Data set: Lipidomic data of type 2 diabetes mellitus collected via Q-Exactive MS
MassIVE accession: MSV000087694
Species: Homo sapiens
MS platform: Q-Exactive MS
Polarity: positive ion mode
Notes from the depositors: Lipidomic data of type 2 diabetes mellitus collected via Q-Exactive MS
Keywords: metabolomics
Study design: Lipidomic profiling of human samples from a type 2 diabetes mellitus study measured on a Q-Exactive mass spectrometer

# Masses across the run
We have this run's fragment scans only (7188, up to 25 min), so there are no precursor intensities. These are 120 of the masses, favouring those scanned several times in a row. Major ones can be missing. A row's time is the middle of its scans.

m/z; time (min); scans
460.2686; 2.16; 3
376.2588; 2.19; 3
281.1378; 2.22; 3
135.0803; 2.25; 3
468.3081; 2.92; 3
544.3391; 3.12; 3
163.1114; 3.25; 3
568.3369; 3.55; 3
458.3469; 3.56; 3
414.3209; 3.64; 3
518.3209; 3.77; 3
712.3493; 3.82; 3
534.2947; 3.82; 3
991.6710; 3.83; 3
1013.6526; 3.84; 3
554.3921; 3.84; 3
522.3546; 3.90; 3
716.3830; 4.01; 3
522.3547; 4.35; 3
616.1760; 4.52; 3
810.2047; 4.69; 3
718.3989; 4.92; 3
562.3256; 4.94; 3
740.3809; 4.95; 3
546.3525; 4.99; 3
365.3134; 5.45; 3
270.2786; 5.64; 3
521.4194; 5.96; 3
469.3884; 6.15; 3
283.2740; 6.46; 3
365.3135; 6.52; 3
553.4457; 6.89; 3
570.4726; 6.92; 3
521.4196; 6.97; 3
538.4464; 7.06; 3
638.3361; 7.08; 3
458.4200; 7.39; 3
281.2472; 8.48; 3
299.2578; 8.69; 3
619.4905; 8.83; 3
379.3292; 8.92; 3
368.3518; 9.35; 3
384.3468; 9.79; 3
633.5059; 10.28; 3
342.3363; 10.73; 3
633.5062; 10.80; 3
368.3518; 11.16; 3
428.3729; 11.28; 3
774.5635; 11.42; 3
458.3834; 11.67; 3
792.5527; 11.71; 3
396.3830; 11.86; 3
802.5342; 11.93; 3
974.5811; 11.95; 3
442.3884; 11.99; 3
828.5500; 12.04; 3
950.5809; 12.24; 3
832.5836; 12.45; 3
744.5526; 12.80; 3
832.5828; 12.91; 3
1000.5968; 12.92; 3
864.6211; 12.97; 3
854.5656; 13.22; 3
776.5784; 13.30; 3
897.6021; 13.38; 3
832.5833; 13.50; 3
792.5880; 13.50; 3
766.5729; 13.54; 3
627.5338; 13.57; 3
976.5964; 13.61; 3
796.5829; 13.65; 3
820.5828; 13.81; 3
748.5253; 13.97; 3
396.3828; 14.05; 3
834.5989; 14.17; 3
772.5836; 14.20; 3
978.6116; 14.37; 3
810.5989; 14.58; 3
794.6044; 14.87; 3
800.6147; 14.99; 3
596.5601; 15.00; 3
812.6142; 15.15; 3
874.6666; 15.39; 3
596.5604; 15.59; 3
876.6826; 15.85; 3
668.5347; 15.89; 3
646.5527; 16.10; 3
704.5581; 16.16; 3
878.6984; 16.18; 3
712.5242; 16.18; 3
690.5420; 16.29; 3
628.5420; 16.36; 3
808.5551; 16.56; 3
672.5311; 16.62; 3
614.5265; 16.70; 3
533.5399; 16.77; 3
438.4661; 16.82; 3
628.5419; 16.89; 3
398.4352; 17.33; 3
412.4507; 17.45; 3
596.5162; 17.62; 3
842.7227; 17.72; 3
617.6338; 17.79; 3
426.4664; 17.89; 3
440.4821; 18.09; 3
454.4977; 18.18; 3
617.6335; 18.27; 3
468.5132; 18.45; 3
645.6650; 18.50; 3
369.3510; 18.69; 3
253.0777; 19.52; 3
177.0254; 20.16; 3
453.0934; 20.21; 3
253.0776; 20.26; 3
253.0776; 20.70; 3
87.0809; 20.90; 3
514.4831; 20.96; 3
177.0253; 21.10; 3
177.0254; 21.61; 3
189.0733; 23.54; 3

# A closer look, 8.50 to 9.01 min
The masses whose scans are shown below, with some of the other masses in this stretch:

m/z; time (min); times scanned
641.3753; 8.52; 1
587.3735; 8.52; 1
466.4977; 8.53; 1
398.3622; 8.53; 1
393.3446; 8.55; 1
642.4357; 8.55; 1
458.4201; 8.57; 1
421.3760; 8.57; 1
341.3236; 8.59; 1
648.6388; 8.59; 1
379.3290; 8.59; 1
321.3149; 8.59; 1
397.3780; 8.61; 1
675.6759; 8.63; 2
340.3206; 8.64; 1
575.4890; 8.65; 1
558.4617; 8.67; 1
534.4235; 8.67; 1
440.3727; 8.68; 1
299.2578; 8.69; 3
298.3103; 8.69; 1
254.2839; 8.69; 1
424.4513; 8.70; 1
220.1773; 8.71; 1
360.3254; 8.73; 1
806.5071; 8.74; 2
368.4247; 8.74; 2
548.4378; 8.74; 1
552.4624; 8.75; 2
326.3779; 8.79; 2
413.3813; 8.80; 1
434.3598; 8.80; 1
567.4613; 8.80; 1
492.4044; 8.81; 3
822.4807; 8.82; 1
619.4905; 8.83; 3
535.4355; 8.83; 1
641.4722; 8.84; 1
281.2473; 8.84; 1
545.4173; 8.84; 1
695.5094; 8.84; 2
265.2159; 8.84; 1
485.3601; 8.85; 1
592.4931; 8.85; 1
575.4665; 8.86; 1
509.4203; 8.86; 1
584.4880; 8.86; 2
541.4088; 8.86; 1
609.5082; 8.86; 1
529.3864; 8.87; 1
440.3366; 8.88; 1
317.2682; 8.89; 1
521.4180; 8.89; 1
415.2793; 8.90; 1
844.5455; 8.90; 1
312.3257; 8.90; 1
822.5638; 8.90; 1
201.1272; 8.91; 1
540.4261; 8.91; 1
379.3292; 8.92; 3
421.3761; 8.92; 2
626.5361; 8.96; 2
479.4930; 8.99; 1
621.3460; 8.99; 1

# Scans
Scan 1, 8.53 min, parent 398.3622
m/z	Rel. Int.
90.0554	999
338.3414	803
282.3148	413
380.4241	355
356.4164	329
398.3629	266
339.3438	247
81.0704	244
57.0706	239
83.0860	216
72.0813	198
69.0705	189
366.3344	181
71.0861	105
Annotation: Ion C24H48NO3+, likely [M+H]+ of C24H47NO3; structure open. (p = 0.98). Likely class: Carboxylic acids and derivatives.
Annotated peaks:
- 398.3629 = precursor
- 338.3414 = C22H44NO+ loss of C2H4O2
- 90.0554 = C3H8NO2+
- 83.0860 = C6H11+
- 81.0704 = C6H9+
- 72.0813 = C4H10N+
- 71.0861 = C5H11+
- 69.0705 = C5H9+
- 57.0706 = C4H9+

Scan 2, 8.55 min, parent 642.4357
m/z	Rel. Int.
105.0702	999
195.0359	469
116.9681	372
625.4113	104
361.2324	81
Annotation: Losses from the precursor: NH3 to 625.4113. Low-mass fragments fit 105.0702 C8H9+. No formula scored well. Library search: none.

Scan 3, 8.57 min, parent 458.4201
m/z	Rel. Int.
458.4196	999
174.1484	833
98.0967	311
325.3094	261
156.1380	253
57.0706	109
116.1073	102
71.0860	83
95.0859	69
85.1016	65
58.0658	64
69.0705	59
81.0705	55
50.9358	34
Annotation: Ion formula C27H56NO4+; adduct and structure open. (p = 0.97). Likely class: Fatty Acyls.
Annotated peaks:
- 458.4196 = precursor
- 174.1484 = C9H20NO2+
- 156.1380 = C9H18NO+
- 116.1073 = C6H14NO+
- 98.0967 = C6H12N+
- 95.0859 = C7H11+
- 85.1016 = C6H13+
- 81.0705 = C6H9+
- 71.0860 = C5H11+
- 69.0705 = C5H9+
- 58.0658 = C3H8N+
- 57.0706 = C4H9+
Structure candidates for C27H55NO4 [M+H]+, most likely first:
- CCCCCCCCCCCCCCCCCC(=O)OC(C)CN(CC(C)O)CC(C)O (in silico) (0.12)
- not listed (0.88)

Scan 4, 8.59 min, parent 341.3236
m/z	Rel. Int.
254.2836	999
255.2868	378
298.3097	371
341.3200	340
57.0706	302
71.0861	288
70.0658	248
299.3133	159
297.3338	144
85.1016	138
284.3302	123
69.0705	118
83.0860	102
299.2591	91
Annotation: Ion formula C21H42NO2+; adduct and structure open. What was isolated is the M+1 isotope of that ion.

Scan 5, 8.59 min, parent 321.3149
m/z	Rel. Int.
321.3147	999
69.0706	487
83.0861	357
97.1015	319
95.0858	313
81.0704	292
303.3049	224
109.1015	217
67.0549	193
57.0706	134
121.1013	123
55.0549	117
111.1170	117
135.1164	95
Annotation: Ion formula C22H41O+; adduct and structure open. (p = 1.00). Likely class: Fatty Acyls. Possibly formed in the source.
Annotated peaks:
- 321.3147 = precursor
- 303.3049 = C22H39+ loss of H2O
- 135.1164 = C10H15+
- 121.1013 = C9H13+
- 111.1170 = C8H15+
- 109.1015 = C8H13+
- 97.1015 = C7H13+
- 95.0858 = C7H11+
- 83.0861 = C6H11+
- 81.0704 = C6H9+
- 69.0706 = C5H9+
- 67.0549 = C5H7+
- 57.0706 = C4H9+
- 55.0549 = C4H7+

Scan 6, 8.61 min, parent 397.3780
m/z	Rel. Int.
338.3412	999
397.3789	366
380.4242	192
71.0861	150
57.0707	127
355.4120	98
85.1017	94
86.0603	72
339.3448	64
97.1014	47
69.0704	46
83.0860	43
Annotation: Low-mass fragments fit 86.0603 C4H8NO+, 85.1017 C6H13+, 71.0861 C5H11+. No formula scored well. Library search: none.

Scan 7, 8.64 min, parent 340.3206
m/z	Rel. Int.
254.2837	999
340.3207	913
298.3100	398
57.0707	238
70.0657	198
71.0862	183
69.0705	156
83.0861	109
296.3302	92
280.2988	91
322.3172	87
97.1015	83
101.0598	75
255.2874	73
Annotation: Ion formula C21H42NO2+; adduct and structure open.

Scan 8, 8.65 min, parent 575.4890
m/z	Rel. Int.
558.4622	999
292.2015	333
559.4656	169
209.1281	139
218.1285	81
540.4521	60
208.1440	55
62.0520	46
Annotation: Ion C34H63N4O3+, likely [M+NH4]+ of C34H59N3O3; structure open. (p = 0.92).
Annotated peaks:
- 558.4622 = C34H60N3O3+ loss of NH3
- 540.4521 = C34H58N3O2+ loss of H2O + NH3
- 218.1285 = C12H16N3O+
- 209.1281 = C11H17N2O2+
- 208.1440 = C11H18N3O+
Structure candidates for C34H59N3O3 [M+NH4]+, most likely first:
- CCCCCCCCCCCCCCCCCC(=O)Nc1cc(NC(=O)C(C)(C)C)cc(NC(=O)C(C)(C)C)c1 (in silico) (0.17)
- not listed (0.83)

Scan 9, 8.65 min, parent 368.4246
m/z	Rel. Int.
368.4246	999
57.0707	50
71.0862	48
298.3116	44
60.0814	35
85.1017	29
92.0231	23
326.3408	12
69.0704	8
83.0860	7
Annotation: Ion formula C25H54N+; adduct and structure open. (p = 0.96). Likely class: Organonitrogen compounds.
Annotated peaks:
- 368.4246 = precursor
- 85.1017 = C6H13+
- 83.0860 = C6H11+
- 71.0862 = C5H11+
- 69.0704 = C5H9+
- 60.0814 = C3H10N+
- 57.0707 = C4H9+
Structure candidates, most likely first:
- docosyl(trimethyl)azanium, CCCCCCCCCCCCCCCCCCCCCC[N+](C)(C)C as [M]+ (0.07)
- N-propan-2-yldocosan-1-amine, CCCCCCCCCCCCCCCCCCCCCCNC(C)C as [M+H]+ (0.05)
- not listed (0.88)

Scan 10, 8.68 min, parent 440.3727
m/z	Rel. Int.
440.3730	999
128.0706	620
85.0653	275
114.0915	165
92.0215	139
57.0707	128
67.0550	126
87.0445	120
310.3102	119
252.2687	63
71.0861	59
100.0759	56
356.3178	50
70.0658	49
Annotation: Ion formula probably C26H50NO4+. (p = 0.53).
Annotated peaks:
- 440.3730 = precursor
- 310.3102 = C20H40NO+
- 252.2687 = C17H34N+
- 128.0706 = C6H10NO2+
- 114.0915 = C6H12NO+
- 100.0759 = C5H10NO+
- 87.0445 = C4H7O2+
- 85.0653 = C5H9O+
- 71.0861 = C5H11+
- 70.0658 = C4H8N+
- 67.0550 = C5H7+
- 57.0707 = C4H9+

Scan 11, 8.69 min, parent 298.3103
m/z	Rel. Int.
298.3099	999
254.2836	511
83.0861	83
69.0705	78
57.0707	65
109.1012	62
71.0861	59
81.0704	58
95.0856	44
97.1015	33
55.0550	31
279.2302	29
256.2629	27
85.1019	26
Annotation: Ion formula C19H40NO+; adduct and structure open.

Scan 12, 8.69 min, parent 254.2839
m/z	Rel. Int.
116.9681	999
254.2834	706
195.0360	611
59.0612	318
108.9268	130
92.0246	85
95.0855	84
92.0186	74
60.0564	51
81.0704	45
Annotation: No formula scored well. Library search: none.

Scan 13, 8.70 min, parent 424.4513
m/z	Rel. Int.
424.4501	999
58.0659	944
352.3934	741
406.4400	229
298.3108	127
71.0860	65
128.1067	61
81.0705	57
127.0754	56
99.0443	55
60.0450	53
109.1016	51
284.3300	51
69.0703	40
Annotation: Ion formula C28H58NO+; adduct and structure open. (p = 0.97).
Annotated peaks:
- 424.4501 = precursor
- 352.3934 = C24H50N+ loss of C4H8O
- 298.3108 = C19H40NO+
- 128.1067 = C7H14NO+
- 109.1016 = C8H13+
- 81.0705 = C6H9+
- 71.0860 = C5H11+
- 69.0703 = C5H9+
- 60.0450 = C2H6NO+
- 58.0659 = C3H8N+

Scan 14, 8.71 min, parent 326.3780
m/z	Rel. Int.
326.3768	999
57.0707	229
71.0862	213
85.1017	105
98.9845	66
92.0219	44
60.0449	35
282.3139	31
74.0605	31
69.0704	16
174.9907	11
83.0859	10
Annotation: Low-mass fragments fit 85.1017 C6H13+, 74.0605 C3H8NO+, 71.0862 C5H11+, 69.0704 C5H9+, 60.0449 C2H6NO+. No formula scored well. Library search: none.

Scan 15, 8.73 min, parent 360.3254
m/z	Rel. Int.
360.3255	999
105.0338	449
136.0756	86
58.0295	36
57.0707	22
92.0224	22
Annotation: [M+H]+ of C24H41NO; probably N-hexadecyl-N-methylbenzamide, CCCCCCCCCCCCCCCCN(C)C(=O)c1ccccc1 or a near isomer. (p = 0.74). Likely class: Benzene and substituted derivatives.
Annotated peaks:
- 360.3255 = precursor
- 136.0756 = C8H10NO+
- 105.0338 = C7H5O+
- 58.0295 = C2H4NO+
- 57.0707 = C4H9+

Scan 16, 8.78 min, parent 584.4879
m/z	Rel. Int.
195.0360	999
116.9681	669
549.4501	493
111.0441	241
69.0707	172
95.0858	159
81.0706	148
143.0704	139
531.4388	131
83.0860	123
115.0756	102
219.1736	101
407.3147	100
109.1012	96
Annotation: Low-mass fragments fit 143.0704 C7H11O3+, 115.0756 C6H11O2+, 111.0441 C6H7O2+, 109.1012 C8H13+, 95.0858 C7H11+, 83.0860 C6H11+. No formula scored well. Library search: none.

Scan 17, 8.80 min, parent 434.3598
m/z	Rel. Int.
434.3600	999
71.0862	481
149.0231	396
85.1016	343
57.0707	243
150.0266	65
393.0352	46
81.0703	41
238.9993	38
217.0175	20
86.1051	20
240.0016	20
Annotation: Ion C25H49NNaO3+, likely [M+Na]+ of C25H49NO3; structure open. (p = 0.93). Likely class: Carboxylic acids and derivatives. Another ion of the same compound would help confirm this.
Annotated peaks:
- 434.3600 = precursor
- 85.1016 = C6H13+
- 81.0703 = C6H9+
- 71.0862 = C5H11+
- 57.0707 = C4H9+

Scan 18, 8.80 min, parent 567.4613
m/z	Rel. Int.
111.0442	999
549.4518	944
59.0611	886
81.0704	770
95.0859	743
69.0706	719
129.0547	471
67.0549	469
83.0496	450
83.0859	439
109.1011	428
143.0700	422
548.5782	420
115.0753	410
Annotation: Losses from the precursor: H2O to 549.4518. Low-mass fragments fit 129.0547 C6H9O3+, 115.0753 C6H11O2+, 111.0442 C6H7O2+, 109.1011 C8H13+, 95.0859 C7H11+, 83.0859 C6H11+, 83.0496 C5H7O+, 81.0704 C6H9+. No formula scored well. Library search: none.

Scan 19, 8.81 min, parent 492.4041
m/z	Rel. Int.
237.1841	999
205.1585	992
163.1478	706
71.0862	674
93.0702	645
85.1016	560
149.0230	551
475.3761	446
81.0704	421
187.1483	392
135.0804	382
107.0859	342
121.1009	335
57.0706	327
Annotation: Ion C30H54NO4+, likely [M+NH4]+ of C30H50O4; structure open. (p = 0.74).
Annotated peaks:
- 205.1585 = C14H21O+
- 187.1483 = C14H19+
- 163.1478 = C12H19+
- 149.0230 = C8H5O3+
- 135.0804 = C9H11O+
- 121.1009 = C9H13+
- 107.0859 = C8H11+
- 93.0702 = C7H9+
- 85.1016 = C6H13+
- 81.0704 = C6H9+
- 71.0862 = C5H11+
- 57.0706 = C4H9+
Structure candidates for C30H50O4 [M+NH4]+, most likely first:
- Diundecyl phthalate, CCCCCCCCCCCOC(=O)c1ccccc1C(=O)OCCCCCCCCCCC (0.10)
- not listed (0.90)

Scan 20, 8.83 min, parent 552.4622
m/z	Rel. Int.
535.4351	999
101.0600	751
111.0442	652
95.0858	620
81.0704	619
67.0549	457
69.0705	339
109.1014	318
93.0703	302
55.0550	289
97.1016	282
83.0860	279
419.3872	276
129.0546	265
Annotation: Ion formula probably C33H62NO5+. (p = 0.53).
Annotated peaks:
- 535.4351 = C33H59O5+ loss of NH3
- 129.0546 = C6H9O3+
- 111.0442 = C6H7O2+
- 109.1014 = C8H13+
- 101.0600 = C5H9O2+
- 97.1016 = C7H13+
- 95.0858 = C7H11+
- 93.0703 = C7H9+
- 83.0860 = C6H11+
- 81.0704 = C6H9+
- 69.0705 = C5H9+
- 67.0549 = C5H7+
- 55.0550 = C4H7+

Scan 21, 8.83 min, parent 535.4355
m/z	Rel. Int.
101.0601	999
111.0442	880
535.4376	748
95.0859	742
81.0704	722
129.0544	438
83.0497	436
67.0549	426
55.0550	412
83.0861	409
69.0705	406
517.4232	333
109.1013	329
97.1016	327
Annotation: Formula only (level 4): ion C33H59O5+; adduct uncertain.
Annotated peaks:
- 535.4376 = precursor
- 129.0544 = C6H9O3+
- 111.0442 = C6H7O2+
- 109.1013 = C8H13+
- 101.0601 = C5H9O2+
- 97.1016 = C7H13+
- 95.0859 = C7H11+
- 83.0861 = C6H11+
- 83.0497 = C5H7O+
- 81.0704 = C6H9+
- 69.0705 = C5H9+
- 67.0549 = C5H7+
- 55.0550 = C4H7+

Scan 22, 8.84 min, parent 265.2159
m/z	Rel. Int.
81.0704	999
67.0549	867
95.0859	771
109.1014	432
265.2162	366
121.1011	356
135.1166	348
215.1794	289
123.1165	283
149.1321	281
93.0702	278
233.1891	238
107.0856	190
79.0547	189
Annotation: Ion formula C17H29O2+; adduct and structure open. (p = 1.00).
Annotated peaks:
- 265.2162 = precursor
- 215.1794 = C16H23+
- 149.1321 = C11H17+
- 135.1166 = C10H15+
- 123.1165 = C9H15+
- 121.1011 = C9H13+
- 109.1014 = C8H13+
- 107.0856 = C8H11+
- 95.0859 = C7H11+
- 93.0702 = C7H9+
- 81.0704 = C6H9+
- 79.0547 = C6H7+
- 67.0549 = C5H7+

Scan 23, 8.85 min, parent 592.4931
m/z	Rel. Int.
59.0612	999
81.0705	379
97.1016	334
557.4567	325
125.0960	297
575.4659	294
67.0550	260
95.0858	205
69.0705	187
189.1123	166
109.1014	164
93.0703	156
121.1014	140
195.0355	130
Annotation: Ion formula probably C36H66NO5+. (p = 0.77).
Annotated peaks:
- 557.4567 = C36H61O4+ loss of H2O + NH3
- 189.1123 = C9H17O4+
- 125.0960 = C8H13O+
- 121.1014 = C9H13+
- 109.1014 = C8H13+
- 97.1016 = C7H13+
- 95.0858 = C7H11+
- 93.0703 = C7H9+
- 81.0705 = C6H9+
- 69.0705 = C5H9+
- 67.0550 = C5H7+

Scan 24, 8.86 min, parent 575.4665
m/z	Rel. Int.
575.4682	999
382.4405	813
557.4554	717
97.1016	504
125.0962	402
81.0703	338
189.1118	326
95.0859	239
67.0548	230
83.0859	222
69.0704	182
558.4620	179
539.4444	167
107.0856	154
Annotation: Ion C36H63O5+, likely [M+H]+ of C36H62O5; structure open. (p = 0.83).
Annotated peaks:
- 575.4682 = precursor
- 189.1118 = C9H17O4+
- 125.0962 = C8H13O+
- 107.0856 = C8H11+
- 97.1016 = C7H13+
- 95.0859 = C7H11+
- 83.0859 = C6H11+
- 81.0703 = C6H9+
- 69.0704 = C5H9+
- 67.0548 = C5H7+

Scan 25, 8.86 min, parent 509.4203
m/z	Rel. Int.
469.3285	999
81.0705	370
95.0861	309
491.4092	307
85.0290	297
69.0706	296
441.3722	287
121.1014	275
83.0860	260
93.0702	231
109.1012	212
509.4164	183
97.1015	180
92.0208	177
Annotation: Low-mass fragments fit 121.1014 C9H13+, 109.1012 C8H13+, 97.1015 C7H13+, 95.0861 C7H11+, 93.0702 C7H9+, 85.0290 C4H5O2+, 83.0860 C6H11+, 81.0705 C6H9+. No formula scored well. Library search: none.

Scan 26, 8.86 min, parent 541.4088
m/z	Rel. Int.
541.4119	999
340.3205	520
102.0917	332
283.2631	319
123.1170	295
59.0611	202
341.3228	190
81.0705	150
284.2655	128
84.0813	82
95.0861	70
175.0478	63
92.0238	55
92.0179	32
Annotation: Low-mass fragments fit 123.1170 C9H15+, 102.0917 C5H12NO+, 95.0861 C7H11+, 84.0813 C5H10N+, 81.0705 C6H9+. No formula scored well. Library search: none.

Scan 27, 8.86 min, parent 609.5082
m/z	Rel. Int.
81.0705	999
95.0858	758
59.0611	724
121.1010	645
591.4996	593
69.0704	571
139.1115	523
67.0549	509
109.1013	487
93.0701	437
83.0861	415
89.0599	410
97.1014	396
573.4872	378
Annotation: Ion formula probably C37H69O6+. (p = 0.54).
Annotated peaks:
- 591.4996 = C37H67O5+ loss of H2O
- 573.4872 = C37H65O4+ loss of 2 H2O
- 139.1115 = C9H15O+
- 121.1010 = C9H13+
- 109.1013 = C8H13+
- 97.1014 = C7H13+
- 95.0858 = C7H11+
- 93.0701 = C7H9+
- 83.0861 = C6H11+
- 81.0705 = C6H9+
- 69.0704 = C5H9+
- 67.0549 = C5H7+

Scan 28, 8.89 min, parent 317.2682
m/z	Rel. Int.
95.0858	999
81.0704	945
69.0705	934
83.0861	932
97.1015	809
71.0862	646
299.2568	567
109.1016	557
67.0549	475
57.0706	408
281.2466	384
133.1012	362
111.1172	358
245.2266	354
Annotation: Tentative: 9,10-Dihydroxystearic acid (C18H36O4, [M+H]+), C(CCCC(=O)O)CCCC(O)C(O)CCCCCCCC, or a close isomer. The spectrum does not place double bonds or branches. Belongs to Lipids and lipid-like molecules / Fatty Acyls.
Annotated peaks:
- 109.1016 = C8H13+
- 97.1015 = C7H13+
- 95.0858 = C7H11+
- 83.0861 = C6H11+
- 81.0704 = C6H9+
- 71.0862 = C5H11+
- 69.0705 = C5H9+
- 67.0549 = C5H7+
- 57.0706 = C4H9+

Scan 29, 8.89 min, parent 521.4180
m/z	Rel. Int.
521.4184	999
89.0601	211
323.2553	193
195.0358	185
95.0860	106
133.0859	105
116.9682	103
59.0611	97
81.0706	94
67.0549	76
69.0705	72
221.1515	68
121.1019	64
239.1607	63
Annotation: Low-mass fragments fit 133.0859 C6H13O3+, 121.1019 C9H13+, 95.0860 C7H11+, 89.0601 C4H9O2+. No formula scored well. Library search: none.

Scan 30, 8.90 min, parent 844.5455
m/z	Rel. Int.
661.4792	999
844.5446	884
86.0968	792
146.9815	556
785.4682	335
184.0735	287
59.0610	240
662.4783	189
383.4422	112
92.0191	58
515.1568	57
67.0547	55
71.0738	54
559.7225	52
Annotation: Likely the lipid PC 38:6;O (C46H80NO9P, [M+Na]+). (p = 0.75).
Annotated peaks:
- 844.5446 = precursor
- 661.4792 = C34H71NaO8P+
- 146.9815 = C2H5NaO4P+
- 86.0968 = C5H12N+
- 67.0547 = C5H7+

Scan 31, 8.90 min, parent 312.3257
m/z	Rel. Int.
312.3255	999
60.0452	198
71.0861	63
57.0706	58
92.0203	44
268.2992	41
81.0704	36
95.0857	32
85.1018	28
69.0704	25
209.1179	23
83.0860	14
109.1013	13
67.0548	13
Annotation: Ion C20H42NO+, likely [M+H]+ of C20H41NO; structure open. (p = 0.80).
Annotated peaks:
- 312.3255 = precursor
- 109.1013 = C8H13+
- 95.0857 = C7H11+
- 85.1018 = C6H13+
- 83.0860 = C6H11+
- 81.0704 = C6H9+
- 71.0861 = C5H11+
- 69.0704 = C5H9+
- 67.0548 = C5H7+
- 60.0452 = C2H6NO+
- 57.0706 = C4H9+
Structure candidates for C20H41NO [M+H]+, most likely first:
- N-octadecylacetamide, CCCCCCCCCCCCCCCCCCNC(C)=O (0.27)
- not listed (0.73)

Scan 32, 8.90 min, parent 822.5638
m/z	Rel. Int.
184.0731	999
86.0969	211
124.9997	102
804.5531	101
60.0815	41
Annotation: Comes out with scan 30, and together they fit one molecule, C46H80NO9P, as [M+Na]+ there and [M+H]+ here. So this ion is probably C46H81NO9P+.
Annotated peaks:
- 804.5531 = C46H79NO8P+ loss of H2O
- 184.0731 = C5H15NO4P+
- 124.9997 = C2H6O4P+
- 86.0969 = C5H12N+
- 60.0815 = C3H10N+

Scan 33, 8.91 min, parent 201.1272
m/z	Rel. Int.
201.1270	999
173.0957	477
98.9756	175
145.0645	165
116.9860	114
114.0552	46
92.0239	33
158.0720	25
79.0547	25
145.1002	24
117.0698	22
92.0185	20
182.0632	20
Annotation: Ion formula probably C14H17O+. This spectrum alone may not be enough to confirm it. (p = 0.70).
Annotated peaks:
- 201.1270 = precursor
- 173.0957 = C12H13O+ loss of C2H4
- 145.0645 = C10H9O+ loss of C4H8
- 117.0698 = C9H9+ loss of C5H8O
- 79.0547 = C6H7+
Structure candidates for C14H18O2 [M+H-H2O]+, most likely first:
- 3-(4-ethoxyphenyl)cyclohex-2-en-1-ol, CCOc1ccc(C2=CC(O)CCC2)cc1 (0.09)
- 6-(4-ethoxyphenyl)bicyclo[3.1.0]hexan-6-ol, CCOc1ccc(C2(O)C3CCCC32)cc1 (0.03)
- 3-(3-ethoxyphenyl)cyclohex-2-en-1-ol, CCOc1cccc(C2=CC(O)CCC2)c1 (0.03)
- not listed (0.85)

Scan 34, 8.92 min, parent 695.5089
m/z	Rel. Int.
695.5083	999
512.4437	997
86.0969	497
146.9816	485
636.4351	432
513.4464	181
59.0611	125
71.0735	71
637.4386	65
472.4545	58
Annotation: Ion C37H73N2NaO6P+, likely [M+Na]+ of C37H73N2O6P; structure open. (p = 0.99). Likely class: Sphingolipids.
Annotated peaks:
- 695.5083 = precursor
- 512.4437 = C32H59NNaO2+
- 146.9816 = C2H5NaO4P+
- 86.0969 = C5H12N+
- 59.0611 = C2H7N2+

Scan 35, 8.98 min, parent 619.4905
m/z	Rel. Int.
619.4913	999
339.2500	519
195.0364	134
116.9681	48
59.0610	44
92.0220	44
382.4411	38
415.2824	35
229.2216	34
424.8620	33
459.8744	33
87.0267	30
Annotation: Ion formula probably C36H68NaO6+. A better scan would help confirm this.

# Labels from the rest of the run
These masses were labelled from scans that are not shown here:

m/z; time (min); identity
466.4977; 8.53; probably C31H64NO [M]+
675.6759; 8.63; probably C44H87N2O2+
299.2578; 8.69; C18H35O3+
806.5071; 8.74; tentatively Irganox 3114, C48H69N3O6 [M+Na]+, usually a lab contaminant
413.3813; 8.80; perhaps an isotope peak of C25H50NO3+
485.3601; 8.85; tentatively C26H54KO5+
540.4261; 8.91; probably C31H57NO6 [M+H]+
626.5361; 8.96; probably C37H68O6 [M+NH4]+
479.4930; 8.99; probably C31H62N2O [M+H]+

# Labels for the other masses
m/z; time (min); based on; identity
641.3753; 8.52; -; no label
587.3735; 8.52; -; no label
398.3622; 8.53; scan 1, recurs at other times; probably C24H47NO3 [M+H]+ (perhaps background, or a peak's tail)
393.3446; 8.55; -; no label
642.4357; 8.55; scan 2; no label
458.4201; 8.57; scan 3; C27H56NO4+
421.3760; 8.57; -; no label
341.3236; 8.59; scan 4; perhaps an isotope peak of C21H42NO2+
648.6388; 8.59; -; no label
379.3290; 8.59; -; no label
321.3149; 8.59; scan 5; C22H41O+
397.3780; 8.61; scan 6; no label
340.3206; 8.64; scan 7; probably C21H42NO2+
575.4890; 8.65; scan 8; probably C34H59N3O3 [M+NH4]+
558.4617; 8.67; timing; probably [M+H]+ of the molecule that gives 575.4890 (C34H59N3O3)
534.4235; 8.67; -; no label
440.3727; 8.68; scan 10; tentatively C26H50NO4+
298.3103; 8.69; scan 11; probably C19H40NO+
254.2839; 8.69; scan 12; no label
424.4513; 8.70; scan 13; C28H58NO+
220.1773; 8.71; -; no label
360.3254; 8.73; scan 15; likely N-hexadecyl-N-methylbenzamide or an isomer, C24H41NO [M+H]+
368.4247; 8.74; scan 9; C25H54N+
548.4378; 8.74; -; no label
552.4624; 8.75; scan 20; tentatively C33H62NO5+
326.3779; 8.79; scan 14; no label
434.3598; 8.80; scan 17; probably C25H49NO3 [M+Na]+
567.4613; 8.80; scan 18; no label
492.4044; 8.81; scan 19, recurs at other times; probably C30H50O4 [M+NH4]+ (perhaps background, or a peak's tail)
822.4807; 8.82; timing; probably [M+K]+ of the molecule that gives 806.5071 (tentatively Irganox 3114), usually a lab contaminant
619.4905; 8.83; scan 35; tentatively C36H68NaO6+
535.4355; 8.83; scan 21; C33H59O5+
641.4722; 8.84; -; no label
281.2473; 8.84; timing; probably [M+H-2H2O]+ of the molecule that gives 317.2682 (tentatively 9,10-Dihydroxystearic acid or an isomer)
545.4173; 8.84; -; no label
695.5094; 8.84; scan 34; probably C37H73N2O6P [M+Na]+
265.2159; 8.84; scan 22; C17H29O2+
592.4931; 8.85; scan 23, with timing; probably [M+NH4]+ of the molecule that gives 575.4665 (C36H62O5)
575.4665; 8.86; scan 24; probably C36H62O5 [M+H]+
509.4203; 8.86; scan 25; no label
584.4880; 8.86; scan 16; no label
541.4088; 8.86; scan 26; no label
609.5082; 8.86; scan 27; tentatively C37H69O6+
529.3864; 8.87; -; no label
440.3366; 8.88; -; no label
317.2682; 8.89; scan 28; tentatively 9,10-Dihydroxystearic acid or an isomer, C18H36O4 [M+H]+
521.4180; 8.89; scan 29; no label
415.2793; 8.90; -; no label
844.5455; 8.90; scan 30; likely PC 38:6;O, C46H80NO9P [M+Na]+
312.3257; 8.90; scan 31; probably C20H41NO [M+H]+
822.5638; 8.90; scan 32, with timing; probably [M+H]+ of the molecule that gives 844.5455 (likely PC 38:6;O)
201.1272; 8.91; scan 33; tentatively C14H17O+
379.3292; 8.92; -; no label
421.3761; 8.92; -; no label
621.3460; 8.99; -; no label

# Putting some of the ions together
- At 8.65 min, 2 masses probably come from one molecule, C34H59N3O3: 575.4890 [M+NH4]+ and 558.4617 [M+H]+.
- At 8.74 min, 2 masses probably come from one molecule, tentatively Irganox 3114 (C48H69N3O6), usually a lab contaminant: 806.5071 [M+Na]+ and 822.4807 [M+K]+.
- At 8.86 min, 2 masses probably come from one molecule, C36H62O5: 575.4665 [M+H]+ and 592.4931 [M+NH4]+.
- At 8.89 min, 2 masses probably come from one molecule, tentatively 9,10-Dihydroxystearic acid or an isomer (C18H36O4): 317.2682 [M+H]+ and 281.2473 [M+H-2H2O]+.
- At 8.90 min, 2 masses probably come from one molecule, likely PC 38:6;O (C46H80NO9P): 844.5455 [M+Na]+ and 822.5638 [M+H]+.